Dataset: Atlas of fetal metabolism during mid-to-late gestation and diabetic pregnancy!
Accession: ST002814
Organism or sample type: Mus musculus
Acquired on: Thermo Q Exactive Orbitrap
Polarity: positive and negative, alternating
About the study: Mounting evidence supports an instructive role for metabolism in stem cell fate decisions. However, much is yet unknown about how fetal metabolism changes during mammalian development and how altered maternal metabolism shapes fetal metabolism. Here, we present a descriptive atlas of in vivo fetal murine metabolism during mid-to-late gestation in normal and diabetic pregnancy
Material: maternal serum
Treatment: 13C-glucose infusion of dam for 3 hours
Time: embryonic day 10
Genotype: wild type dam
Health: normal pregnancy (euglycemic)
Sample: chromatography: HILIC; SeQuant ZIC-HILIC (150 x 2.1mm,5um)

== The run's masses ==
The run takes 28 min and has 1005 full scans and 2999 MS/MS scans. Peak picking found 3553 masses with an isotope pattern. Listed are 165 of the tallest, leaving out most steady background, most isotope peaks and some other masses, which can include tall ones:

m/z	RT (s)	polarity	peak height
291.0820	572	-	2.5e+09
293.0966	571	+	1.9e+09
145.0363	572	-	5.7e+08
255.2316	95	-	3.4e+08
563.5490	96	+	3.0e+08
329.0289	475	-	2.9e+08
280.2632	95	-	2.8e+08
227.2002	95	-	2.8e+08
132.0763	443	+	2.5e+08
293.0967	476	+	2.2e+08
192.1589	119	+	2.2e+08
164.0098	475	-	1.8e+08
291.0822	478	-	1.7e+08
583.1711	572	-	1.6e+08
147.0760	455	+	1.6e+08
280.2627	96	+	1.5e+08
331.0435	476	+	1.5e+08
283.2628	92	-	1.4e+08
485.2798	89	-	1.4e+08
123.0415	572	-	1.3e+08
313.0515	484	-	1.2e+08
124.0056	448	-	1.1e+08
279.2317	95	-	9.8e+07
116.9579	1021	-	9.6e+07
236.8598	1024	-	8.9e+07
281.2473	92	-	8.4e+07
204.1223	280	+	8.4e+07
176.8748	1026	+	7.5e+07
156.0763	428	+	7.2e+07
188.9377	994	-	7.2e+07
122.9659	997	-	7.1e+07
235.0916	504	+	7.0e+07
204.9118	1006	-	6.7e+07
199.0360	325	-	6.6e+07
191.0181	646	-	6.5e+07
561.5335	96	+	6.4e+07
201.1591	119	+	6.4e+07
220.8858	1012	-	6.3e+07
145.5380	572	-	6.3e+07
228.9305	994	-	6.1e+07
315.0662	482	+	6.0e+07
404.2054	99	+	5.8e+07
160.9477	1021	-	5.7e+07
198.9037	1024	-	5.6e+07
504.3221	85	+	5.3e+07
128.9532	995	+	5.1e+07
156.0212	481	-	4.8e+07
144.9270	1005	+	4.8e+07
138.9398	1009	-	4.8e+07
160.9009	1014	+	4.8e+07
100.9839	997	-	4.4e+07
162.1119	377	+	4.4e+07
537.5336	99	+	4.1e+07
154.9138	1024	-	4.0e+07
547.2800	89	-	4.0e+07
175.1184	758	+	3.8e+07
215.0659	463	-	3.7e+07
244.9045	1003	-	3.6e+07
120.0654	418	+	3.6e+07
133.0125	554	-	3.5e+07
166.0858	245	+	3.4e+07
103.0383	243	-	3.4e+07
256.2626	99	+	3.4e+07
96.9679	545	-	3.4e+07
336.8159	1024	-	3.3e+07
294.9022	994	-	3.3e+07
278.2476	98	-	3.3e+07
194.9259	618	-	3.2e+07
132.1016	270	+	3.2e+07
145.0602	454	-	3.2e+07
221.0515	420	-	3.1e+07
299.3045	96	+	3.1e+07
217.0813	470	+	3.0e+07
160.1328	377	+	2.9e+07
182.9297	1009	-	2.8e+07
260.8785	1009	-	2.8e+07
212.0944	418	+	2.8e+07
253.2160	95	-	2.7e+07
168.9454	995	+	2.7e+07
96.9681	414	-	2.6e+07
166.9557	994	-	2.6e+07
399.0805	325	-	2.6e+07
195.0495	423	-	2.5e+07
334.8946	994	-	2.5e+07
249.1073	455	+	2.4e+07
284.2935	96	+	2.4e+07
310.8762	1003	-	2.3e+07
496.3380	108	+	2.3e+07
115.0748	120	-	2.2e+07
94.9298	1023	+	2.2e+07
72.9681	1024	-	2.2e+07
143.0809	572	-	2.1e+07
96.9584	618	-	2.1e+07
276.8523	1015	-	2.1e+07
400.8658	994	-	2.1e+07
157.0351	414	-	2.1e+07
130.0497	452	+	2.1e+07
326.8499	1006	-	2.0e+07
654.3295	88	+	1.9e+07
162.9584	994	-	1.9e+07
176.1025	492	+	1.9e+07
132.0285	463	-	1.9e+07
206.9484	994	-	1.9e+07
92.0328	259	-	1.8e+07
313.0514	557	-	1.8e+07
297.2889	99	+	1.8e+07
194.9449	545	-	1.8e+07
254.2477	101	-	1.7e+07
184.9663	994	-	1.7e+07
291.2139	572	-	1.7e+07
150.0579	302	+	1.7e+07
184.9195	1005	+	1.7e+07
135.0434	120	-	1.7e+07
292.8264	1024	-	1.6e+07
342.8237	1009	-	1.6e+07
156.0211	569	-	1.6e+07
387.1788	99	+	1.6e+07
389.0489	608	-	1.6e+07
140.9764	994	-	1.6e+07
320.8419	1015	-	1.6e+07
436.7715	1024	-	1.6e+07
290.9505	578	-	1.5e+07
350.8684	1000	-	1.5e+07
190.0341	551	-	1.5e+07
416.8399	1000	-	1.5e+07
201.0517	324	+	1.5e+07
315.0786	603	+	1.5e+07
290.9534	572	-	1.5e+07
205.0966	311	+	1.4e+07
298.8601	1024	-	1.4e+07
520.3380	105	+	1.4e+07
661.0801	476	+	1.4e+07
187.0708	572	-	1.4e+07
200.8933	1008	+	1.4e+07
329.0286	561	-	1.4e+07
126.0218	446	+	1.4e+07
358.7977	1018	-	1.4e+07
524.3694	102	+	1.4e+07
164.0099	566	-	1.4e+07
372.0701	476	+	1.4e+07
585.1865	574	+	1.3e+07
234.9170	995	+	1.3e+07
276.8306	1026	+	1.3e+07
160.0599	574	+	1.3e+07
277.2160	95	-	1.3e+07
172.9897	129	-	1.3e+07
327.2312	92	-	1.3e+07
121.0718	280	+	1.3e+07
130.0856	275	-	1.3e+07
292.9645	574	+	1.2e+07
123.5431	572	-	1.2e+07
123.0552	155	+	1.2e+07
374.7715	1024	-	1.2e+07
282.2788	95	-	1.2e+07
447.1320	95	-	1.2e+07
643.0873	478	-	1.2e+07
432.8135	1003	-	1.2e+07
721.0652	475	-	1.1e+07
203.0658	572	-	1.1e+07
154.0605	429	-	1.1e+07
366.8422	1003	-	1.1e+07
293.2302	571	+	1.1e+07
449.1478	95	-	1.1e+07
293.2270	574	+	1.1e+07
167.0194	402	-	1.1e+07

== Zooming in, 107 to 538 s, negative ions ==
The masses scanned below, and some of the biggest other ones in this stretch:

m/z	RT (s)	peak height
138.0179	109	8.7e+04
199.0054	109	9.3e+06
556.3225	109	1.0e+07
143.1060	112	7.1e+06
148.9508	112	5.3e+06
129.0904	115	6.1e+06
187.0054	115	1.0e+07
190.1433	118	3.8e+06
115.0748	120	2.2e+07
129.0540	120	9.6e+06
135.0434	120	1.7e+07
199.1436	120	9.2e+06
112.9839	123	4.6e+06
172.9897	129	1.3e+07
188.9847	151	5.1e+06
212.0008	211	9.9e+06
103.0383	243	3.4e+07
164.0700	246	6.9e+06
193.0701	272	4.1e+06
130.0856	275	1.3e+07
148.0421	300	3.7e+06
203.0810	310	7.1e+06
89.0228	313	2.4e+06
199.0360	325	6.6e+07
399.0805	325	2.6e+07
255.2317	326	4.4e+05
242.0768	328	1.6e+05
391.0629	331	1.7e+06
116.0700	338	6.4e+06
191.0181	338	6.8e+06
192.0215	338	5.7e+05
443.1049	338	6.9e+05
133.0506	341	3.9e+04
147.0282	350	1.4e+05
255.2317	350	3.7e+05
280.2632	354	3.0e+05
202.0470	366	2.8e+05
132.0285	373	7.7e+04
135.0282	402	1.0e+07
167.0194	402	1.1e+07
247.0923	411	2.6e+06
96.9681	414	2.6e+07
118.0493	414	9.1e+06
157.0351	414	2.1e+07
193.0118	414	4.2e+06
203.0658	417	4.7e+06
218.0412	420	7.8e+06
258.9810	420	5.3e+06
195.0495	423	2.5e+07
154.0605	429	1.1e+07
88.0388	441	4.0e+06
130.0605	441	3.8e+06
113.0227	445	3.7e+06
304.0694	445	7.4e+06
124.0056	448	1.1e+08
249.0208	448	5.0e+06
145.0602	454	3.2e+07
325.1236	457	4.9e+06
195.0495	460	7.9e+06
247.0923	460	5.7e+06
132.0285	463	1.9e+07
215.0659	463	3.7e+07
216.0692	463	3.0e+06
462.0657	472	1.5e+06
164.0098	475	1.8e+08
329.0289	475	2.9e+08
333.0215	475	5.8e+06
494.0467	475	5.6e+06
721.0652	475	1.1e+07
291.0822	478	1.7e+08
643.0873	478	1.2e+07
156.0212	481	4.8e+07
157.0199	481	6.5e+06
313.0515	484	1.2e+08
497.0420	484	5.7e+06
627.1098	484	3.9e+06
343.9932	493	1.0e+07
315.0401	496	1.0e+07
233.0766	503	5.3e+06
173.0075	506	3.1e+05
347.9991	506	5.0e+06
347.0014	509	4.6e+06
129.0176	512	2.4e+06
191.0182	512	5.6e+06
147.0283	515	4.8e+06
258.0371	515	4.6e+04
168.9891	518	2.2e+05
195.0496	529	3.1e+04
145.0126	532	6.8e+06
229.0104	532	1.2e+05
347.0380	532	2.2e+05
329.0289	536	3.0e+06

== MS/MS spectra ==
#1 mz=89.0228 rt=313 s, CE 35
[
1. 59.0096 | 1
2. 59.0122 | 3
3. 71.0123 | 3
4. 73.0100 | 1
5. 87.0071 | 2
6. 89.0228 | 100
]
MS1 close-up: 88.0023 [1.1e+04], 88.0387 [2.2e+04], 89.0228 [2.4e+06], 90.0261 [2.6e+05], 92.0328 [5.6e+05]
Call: Losses from the precursor: H2O to 71.0123, CH2O to 59.0122. No formula scored well. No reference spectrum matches.

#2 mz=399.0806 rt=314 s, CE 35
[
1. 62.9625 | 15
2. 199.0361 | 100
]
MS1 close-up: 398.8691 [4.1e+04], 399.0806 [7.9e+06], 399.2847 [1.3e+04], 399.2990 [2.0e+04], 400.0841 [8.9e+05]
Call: The ion at 199.0361 would be the monomer if this is a proton-bound dimer. Candidate ion formulas, none certain: C12H20N2O11P- 0.13; C11H19N4O10S- 0.09. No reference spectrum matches.

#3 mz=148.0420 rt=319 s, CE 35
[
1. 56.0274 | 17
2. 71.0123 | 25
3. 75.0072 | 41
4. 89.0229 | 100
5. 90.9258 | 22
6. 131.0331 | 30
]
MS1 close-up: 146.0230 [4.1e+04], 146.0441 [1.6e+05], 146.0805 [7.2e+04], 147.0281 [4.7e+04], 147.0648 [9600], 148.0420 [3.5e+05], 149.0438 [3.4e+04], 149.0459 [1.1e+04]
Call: Composition C5H10NO2S-; not identified further. This scan alone may not settle the call. Much of the strong signal is not assigned to this ion.

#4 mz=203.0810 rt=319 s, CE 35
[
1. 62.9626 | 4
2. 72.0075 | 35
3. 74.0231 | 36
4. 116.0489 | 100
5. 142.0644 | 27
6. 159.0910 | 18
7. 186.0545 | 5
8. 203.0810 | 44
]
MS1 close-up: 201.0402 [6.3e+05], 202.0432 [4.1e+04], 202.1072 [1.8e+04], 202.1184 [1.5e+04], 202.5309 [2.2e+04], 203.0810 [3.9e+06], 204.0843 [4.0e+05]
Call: Ion formula probably C11H11N2O2-. This spectrum alone may not be enough to confirm it. Much of the strong signal is not assigned to this ion.

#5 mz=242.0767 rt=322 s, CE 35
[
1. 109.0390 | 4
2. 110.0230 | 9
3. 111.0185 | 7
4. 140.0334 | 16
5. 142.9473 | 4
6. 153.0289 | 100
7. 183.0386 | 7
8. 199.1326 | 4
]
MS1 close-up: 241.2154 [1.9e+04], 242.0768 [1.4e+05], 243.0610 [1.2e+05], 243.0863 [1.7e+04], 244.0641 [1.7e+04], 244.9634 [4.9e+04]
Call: Composition C9H12N3O5-; not identified further. Much of the strong signal is not assigned to this ion.

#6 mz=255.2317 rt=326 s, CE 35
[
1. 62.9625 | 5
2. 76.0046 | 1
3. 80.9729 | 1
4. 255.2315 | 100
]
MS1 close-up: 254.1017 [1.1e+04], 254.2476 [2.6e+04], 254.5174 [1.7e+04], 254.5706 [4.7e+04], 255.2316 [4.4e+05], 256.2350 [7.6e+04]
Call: Ion formula probably C16H31O2-.

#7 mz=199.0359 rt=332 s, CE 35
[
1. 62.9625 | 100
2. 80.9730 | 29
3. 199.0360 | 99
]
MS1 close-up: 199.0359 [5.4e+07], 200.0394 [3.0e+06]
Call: Ion formula probably C5H12O6P-. Much of the strong signal is not assigned to this ion.

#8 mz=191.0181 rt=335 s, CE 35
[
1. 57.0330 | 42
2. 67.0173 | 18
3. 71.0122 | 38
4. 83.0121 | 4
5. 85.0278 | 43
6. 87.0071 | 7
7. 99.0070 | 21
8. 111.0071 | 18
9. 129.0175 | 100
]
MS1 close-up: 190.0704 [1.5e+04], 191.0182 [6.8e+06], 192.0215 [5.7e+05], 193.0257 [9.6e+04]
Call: Composition C6H7O7-; not identified further. Much of the strong signal is not assigned to this ion.

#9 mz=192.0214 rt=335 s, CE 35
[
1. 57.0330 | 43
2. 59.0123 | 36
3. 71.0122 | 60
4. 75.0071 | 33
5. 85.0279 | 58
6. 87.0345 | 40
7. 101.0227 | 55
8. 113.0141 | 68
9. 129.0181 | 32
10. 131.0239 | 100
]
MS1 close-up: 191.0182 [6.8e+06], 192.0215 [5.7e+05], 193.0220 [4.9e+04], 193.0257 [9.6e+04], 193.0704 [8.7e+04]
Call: Ion formula probably C6H7O7-. What was isolated is the M+1 isotope of that ion.

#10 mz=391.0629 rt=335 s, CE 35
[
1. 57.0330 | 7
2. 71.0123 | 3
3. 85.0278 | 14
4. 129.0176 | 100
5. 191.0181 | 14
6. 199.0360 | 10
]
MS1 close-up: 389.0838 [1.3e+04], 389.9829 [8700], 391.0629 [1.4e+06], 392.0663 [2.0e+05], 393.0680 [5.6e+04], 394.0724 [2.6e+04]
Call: Candidate ion formulas, none certain: C12H16N4O9P- 0.09. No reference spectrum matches.

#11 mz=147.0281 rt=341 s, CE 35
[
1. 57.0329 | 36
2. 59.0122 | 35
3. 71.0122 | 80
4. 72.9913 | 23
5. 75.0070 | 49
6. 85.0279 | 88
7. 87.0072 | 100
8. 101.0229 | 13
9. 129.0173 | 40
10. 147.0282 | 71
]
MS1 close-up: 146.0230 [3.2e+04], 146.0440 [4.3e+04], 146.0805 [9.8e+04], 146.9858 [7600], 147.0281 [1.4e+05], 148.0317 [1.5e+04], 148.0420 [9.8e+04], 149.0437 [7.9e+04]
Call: Losses from the precursor: H2O to 129.0173, CH2O2 to 101.0229, C2H4O2 to 87.0072. No formula scored well. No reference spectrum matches.

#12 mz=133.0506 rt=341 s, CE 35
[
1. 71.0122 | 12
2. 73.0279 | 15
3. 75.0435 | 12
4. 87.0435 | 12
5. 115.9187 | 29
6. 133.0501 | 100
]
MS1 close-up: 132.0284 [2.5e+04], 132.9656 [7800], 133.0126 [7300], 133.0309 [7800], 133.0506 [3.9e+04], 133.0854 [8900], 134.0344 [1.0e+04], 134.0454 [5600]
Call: Composition C5H9O4-; not identified further.

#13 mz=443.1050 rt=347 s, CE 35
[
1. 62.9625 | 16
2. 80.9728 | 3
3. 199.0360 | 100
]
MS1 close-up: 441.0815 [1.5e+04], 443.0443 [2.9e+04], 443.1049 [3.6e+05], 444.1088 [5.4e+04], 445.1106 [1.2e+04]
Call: Candidate ion formulas, none certain: C14H24N2O12P- 0.08. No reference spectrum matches.

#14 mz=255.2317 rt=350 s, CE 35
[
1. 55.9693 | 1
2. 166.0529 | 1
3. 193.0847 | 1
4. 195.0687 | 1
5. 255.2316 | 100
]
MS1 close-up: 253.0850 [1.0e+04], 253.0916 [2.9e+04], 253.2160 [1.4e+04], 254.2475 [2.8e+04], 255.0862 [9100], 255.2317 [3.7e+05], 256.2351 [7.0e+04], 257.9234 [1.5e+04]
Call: Ion formula probably C16H31O2-.

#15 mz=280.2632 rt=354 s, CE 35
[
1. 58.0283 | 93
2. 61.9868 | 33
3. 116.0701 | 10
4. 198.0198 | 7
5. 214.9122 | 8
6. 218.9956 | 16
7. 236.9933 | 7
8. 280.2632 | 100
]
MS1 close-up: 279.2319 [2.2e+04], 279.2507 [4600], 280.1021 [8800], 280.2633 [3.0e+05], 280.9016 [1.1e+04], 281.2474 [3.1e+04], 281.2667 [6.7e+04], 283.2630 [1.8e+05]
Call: Composition C18H34NO-; not identified further.

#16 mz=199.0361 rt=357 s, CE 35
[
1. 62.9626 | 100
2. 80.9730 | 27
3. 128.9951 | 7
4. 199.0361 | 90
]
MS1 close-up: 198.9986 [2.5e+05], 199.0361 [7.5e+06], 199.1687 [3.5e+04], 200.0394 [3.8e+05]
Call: Ion formula probably C5H12O6P-. Much of the strong signal is not assigned to this ion.

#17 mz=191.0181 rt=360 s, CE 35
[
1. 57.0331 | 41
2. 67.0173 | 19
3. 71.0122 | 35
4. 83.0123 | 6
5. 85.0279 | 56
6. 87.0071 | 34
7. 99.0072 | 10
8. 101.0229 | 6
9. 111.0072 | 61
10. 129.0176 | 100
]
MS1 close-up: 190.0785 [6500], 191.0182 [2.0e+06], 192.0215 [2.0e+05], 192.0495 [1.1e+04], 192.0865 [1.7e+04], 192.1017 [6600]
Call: Composition C6H7O7-; not identified further. Much of the strong signal is not assigned to this ion.

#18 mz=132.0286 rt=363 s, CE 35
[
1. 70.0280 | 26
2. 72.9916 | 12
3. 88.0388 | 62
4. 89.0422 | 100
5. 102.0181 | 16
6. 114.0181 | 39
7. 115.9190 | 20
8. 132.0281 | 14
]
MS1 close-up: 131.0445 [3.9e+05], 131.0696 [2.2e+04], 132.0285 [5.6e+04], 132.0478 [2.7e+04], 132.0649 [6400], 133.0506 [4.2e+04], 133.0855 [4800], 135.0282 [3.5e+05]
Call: Losses from the precursor: H2O to 114.0181, CH2O to 102.0181, CO2 to 88.0388. No formula scored well. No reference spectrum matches.

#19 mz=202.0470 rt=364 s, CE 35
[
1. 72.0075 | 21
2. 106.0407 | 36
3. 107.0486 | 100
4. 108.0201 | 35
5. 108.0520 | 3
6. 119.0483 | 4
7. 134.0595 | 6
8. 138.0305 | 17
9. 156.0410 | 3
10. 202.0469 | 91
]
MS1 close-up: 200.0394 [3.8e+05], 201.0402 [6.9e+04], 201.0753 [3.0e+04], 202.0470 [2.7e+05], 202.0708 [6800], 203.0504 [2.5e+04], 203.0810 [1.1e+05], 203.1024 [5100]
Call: Composition C9H9NNaO3-; not identified further. This ion alone may not settle the call. (p = 0.93)

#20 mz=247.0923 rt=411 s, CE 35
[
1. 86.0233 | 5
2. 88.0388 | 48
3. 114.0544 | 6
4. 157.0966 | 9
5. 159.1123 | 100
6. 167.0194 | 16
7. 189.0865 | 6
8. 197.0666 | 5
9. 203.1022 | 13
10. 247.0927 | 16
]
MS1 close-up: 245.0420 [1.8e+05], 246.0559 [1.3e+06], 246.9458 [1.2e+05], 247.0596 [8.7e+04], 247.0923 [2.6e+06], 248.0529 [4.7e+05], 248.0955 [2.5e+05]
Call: Composition C9H15N2O6-; not identified further. Much of the strong signal is not assigned to this ion.

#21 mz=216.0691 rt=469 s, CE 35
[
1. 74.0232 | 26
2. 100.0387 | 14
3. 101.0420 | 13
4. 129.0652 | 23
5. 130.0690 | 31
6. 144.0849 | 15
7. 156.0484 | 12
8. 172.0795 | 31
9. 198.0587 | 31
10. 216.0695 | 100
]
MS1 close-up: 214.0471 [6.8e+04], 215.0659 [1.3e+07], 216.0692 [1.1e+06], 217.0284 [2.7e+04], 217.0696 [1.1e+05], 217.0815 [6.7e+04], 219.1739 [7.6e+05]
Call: Ion formula probably C9H14NO3S-. (p = 0.54).
Peak formulas, by exact mass: m/z 101.0420 C5H9S-; m/z 130.0690 C6H12NS-; m/z 144.0849 C7H14NS-; m/z 156.0484 C7H10NOS-; m/z 172.0795 C8H14NOS-; m/z 198.0587 C9H12NO2S-; m/z 216.0695 precursor

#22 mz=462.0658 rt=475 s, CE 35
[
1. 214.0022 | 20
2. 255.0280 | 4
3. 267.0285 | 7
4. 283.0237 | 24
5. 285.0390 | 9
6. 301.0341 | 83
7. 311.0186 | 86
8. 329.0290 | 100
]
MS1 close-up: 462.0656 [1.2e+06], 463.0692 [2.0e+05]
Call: Candidate ion formulas, none certain: C12H22N3O12P2- 0.27. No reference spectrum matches.

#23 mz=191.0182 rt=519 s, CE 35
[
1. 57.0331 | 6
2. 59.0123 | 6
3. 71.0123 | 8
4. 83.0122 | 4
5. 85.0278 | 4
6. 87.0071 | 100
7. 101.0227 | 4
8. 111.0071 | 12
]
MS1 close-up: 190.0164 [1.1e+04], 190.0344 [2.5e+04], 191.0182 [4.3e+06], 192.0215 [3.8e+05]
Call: Ion C6H7O7-, likely [M-H]- of C6H8O7; structure open. Much of the strong signal is not assigned to this ion.

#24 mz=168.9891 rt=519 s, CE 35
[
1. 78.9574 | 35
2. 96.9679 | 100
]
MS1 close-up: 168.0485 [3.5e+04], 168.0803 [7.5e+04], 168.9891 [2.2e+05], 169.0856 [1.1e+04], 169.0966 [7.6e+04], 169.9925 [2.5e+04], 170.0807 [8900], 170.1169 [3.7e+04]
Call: Likely Dihydroxyacetone phosphate, O=C(CO)COP(=O)(O)O (C3H7O6P, [M-H]-). Much of the strong signal is not assigned to this ion.

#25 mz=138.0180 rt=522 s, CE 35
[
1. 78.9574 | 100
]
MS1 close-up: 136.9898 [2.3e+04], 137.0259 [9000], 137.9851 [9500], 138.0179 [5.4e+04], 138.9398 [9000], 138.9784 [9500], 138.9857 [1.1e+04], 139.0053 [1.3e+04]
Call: Likely inorganic or metal-containing ion. This scan alone may not settle the call. (p = 0.74)

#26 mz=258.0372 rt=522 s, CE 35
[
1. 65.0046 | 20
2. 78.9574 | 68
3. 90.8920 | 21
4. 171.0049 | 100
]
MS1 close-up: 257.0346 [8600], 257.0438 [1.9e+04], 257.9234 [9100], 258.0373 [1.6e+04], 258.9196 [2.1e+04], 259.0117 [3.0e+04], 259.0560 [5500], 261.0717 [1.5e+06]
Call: Ion C6H13NO8P-, likely [M-H]- of C6H14NO8P; structure open.

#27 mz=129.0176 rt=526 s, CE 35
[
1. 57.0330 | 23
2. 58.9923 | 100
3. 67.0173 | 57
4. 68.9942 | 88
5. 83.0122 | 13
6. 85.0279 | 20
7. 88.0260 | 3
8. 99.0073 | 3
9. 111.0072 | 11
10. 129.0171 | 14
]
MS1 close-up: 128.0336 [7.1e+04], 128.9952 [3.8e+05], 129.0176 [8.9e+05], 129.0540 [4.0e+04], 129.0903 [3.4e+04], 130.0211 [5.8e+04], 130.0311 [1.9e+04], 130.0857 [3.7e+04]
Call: Losses from the precursor: H2O to 111.0072, CO2 to 85.0279, CH2O2 to 83.0122. No formula scored well. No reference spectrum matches.

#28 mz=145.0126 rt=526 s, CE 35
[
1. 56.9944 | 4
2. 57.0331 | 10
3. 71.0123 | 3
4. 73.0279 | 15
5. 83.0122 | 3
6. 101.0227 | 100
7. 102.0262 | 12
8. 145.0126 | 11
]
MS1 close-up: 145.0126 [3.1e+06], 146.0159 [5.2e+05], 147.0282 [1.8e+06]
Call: Composition C5H5O5-; not identified further.

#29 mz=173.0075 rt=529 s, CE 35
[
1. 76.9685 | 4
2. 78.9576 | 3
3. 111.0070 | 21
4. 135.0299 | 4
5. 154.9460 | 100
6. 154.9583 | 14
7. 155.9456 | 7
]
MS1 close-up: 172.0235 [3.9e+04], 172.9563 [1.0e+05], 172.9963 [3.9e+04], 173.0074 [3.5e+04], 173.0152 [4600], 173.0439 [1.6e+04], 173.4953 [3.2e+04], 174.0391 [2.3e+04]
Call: Composition C6H5O6-; not identified further. This scan alone may not settle the call. Much of the strong signal is not assigned to this ion. The spectrum may be mixed.

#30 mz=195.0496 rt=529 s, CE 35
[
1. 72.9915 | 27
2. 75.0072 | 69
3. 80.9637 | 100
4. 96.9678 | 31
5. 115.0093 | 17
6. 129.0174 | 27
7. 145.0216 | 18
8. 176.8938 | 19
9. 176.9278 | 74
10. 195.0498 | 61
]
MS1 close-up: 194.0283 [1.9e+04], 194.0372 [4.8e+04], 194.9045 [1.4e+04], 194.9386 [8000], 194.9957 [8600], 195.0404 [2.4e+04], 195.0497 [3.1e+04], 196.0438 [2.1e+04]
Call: Composition C6H11O7-; not identified further. This scan alone may not settle the call. Much of the strong signal is not assigned to this ion. The spectrum may be mixed.

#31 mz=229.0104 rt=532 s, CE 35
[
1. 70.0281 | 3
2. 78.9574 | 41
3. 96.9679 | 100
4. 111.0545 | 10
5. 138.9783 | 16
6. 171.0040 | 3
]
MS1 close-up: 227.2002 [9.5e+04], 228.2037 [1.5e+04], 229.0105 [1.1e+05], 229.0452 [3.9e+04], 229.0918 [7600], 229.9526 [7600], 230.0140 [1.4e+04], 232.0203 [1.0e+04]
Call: Ion formula probably C5H10O8P-. This ion alone may not settle the call. Much of the strong signal is not assigned to this ion.

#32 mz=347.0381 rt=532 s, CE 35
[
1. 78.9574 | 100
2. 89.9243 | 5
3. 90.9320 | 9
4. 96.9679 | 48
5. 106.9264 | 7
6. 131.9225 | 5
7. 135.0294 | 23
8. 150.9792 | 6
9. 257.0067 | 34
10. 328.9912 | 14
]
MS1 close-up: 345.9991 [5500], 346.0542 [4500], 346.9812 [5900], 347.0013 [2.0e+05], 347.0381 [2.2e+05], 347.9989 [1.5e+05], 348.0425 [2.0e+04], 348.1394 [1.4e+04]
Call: Ion formula probably C10H12N4O8P-. This scan alone may not settle the call. Much of the strong signal is not assigned to this ion. The spectrum may be mixed.

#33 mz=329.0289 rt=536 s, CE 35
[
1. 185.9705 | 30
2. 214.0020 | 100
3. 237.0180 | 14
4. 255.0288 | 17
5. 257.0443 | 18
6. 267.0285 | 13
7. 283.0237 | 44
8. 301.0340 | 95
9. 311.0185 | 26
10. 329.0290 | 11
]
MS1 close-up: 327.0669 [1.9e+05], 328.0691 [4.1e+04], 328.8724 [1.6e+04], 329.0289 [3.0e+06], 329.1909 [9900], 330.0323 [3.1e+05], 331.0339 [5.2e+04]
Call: Ion formula probably C10H10N4O7P-. This ion alone may not settle the call. (p = 0.67).
Peak formulas, by exact mass: m/z 185.9705 C4HN3O4P-; m/z 214.0020 C6H5N3O4P-; m/z 255.0288 C8H8N4O4P-; m/z 257.0443 C8H10N4O4P-; m/z 267.0285 C9H8N4O4P-; m/z 283.0237 C9H8N4O5P-; m/z 301.0340 C9H10N4O6P-; m/z 311.0185 C10H8N4O6P-; m/z 329.0290 precursor

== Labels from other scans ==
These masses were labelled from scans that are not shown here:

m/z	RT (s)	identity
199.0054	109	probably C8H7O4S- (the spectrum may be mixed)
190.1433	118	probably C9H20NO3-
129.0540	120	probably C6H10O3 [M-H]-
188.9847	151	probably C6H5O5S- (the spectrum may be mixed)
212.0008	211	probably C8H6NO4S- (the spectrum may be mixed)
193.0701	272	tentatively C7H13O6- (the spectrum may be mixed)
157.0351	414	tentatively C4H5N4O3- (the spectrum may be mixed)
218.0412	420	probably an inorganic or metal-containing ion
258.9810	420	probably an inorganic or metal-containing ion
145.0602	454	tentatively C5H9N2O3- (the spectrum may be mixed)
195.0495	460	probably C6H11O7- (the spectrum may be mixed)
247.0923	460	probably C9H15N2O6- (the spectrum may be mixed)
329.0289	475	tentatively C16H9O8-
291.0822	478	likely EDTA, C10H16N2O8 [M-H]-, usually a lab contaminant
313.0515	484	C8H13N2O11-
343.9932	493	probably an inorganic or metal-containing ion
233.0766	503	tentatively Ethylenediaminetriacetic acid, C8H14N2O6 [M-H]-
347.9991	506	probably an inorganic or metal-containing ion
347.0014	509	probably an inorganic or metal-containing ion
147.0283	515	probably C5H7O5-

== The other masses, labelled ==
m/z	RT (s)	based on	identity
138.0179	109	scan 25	probably an inorganic or metal-containing ion
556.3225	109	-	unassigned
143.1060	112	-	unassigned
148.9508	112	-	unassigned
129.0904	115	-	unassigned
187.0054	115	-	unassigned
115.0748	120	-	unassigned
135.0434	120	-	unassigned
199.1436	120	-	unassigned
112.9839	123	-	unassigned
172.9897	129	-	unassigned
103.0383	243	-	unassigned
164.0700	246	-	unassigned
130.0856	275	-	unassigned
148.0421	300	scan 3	probably C5H10NO2S- (the spectrum may be mixed)
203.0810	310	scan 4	tentatively C11H11N2O2- (the spectrum may be mixed)
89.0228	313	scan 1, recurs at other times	unassigned (perhaps background, or a peak's tail)
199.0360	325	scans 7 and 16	tentatively C5H12O6P- (the spectrum may be mixed)
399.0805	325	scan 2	unassigned
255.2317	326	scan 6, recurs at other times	tentatively C16H31O2- (perhaps background, or a peak's tail)
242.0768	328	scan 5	probably C9H12N3O5- (the spectrum may be mixed)
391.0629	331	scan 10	unassigned
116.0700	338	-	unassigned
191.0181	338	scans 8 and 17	probably C6H7O7- (the spectrum may be mixed)
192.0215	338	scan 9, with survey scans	probably an isotope peak of 191.0181
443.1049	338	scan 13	unassigned
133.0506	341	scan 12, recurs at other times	probably C5H9O4- (perhaps background, or a peak's tail)
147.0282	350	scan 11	unassigned
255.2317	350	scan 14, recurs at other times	tentatively C16H31O2- (perhaps background, or a peak's tail)
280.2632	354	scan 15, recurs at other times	probably C18H34NO- (perhaps background, or a peak's tail)
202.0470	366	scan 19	probably C9H9NNaO3-
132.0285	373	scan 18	unassigned
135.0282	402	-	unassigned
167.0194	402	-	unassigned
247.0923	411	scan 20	probably C9H15N2O6- (the spectrum may be mixed)
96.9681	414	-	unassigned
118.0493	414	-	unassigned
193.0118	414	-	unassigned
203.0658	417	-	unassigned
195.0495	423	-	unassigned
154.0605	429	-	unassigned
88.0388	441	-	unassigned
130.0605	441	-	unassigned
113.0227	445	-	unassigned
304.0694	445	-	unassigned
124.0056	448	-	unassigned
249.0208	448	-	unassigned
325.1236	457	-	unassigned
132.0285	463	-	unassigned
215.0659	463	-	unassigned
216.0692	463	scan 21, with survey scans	probably an isotope peak of 215.0659, and not the ion that its scan alone suggests
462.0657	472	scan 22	unassigned
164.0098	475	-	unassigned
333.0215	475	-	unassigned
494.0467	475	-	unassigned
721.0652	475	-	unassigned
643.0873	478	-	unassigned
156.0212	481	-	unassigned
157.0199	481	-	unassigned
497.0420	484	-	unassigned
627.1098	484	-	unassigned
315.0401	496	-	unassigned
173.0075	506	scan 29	probably C6H5O6- (the spectrum may be mixed)
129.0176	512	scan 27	unassigned
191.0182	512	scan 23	probably C6H8O7 [M-H]- (the spectrum may be mixed)
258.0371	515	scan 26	probably C6H14NO8P [M-H]-
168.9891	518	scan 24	likely Dihydroxyacetone phosphate, C3H7O6P [M-H]- (the spectrum may be mixed)
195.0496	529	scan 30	probably C6H11O7- (the spectrum may be mixed)
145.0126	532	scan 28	probably C5H5O5-
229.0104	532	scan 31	tentatively C5H10O8P- (the spectrum may be mixed)
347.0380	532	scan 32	tentatively C10H12N4O8P- (the spectrum may be mixed)
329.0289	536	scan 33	tentatively C10H10N4O7P-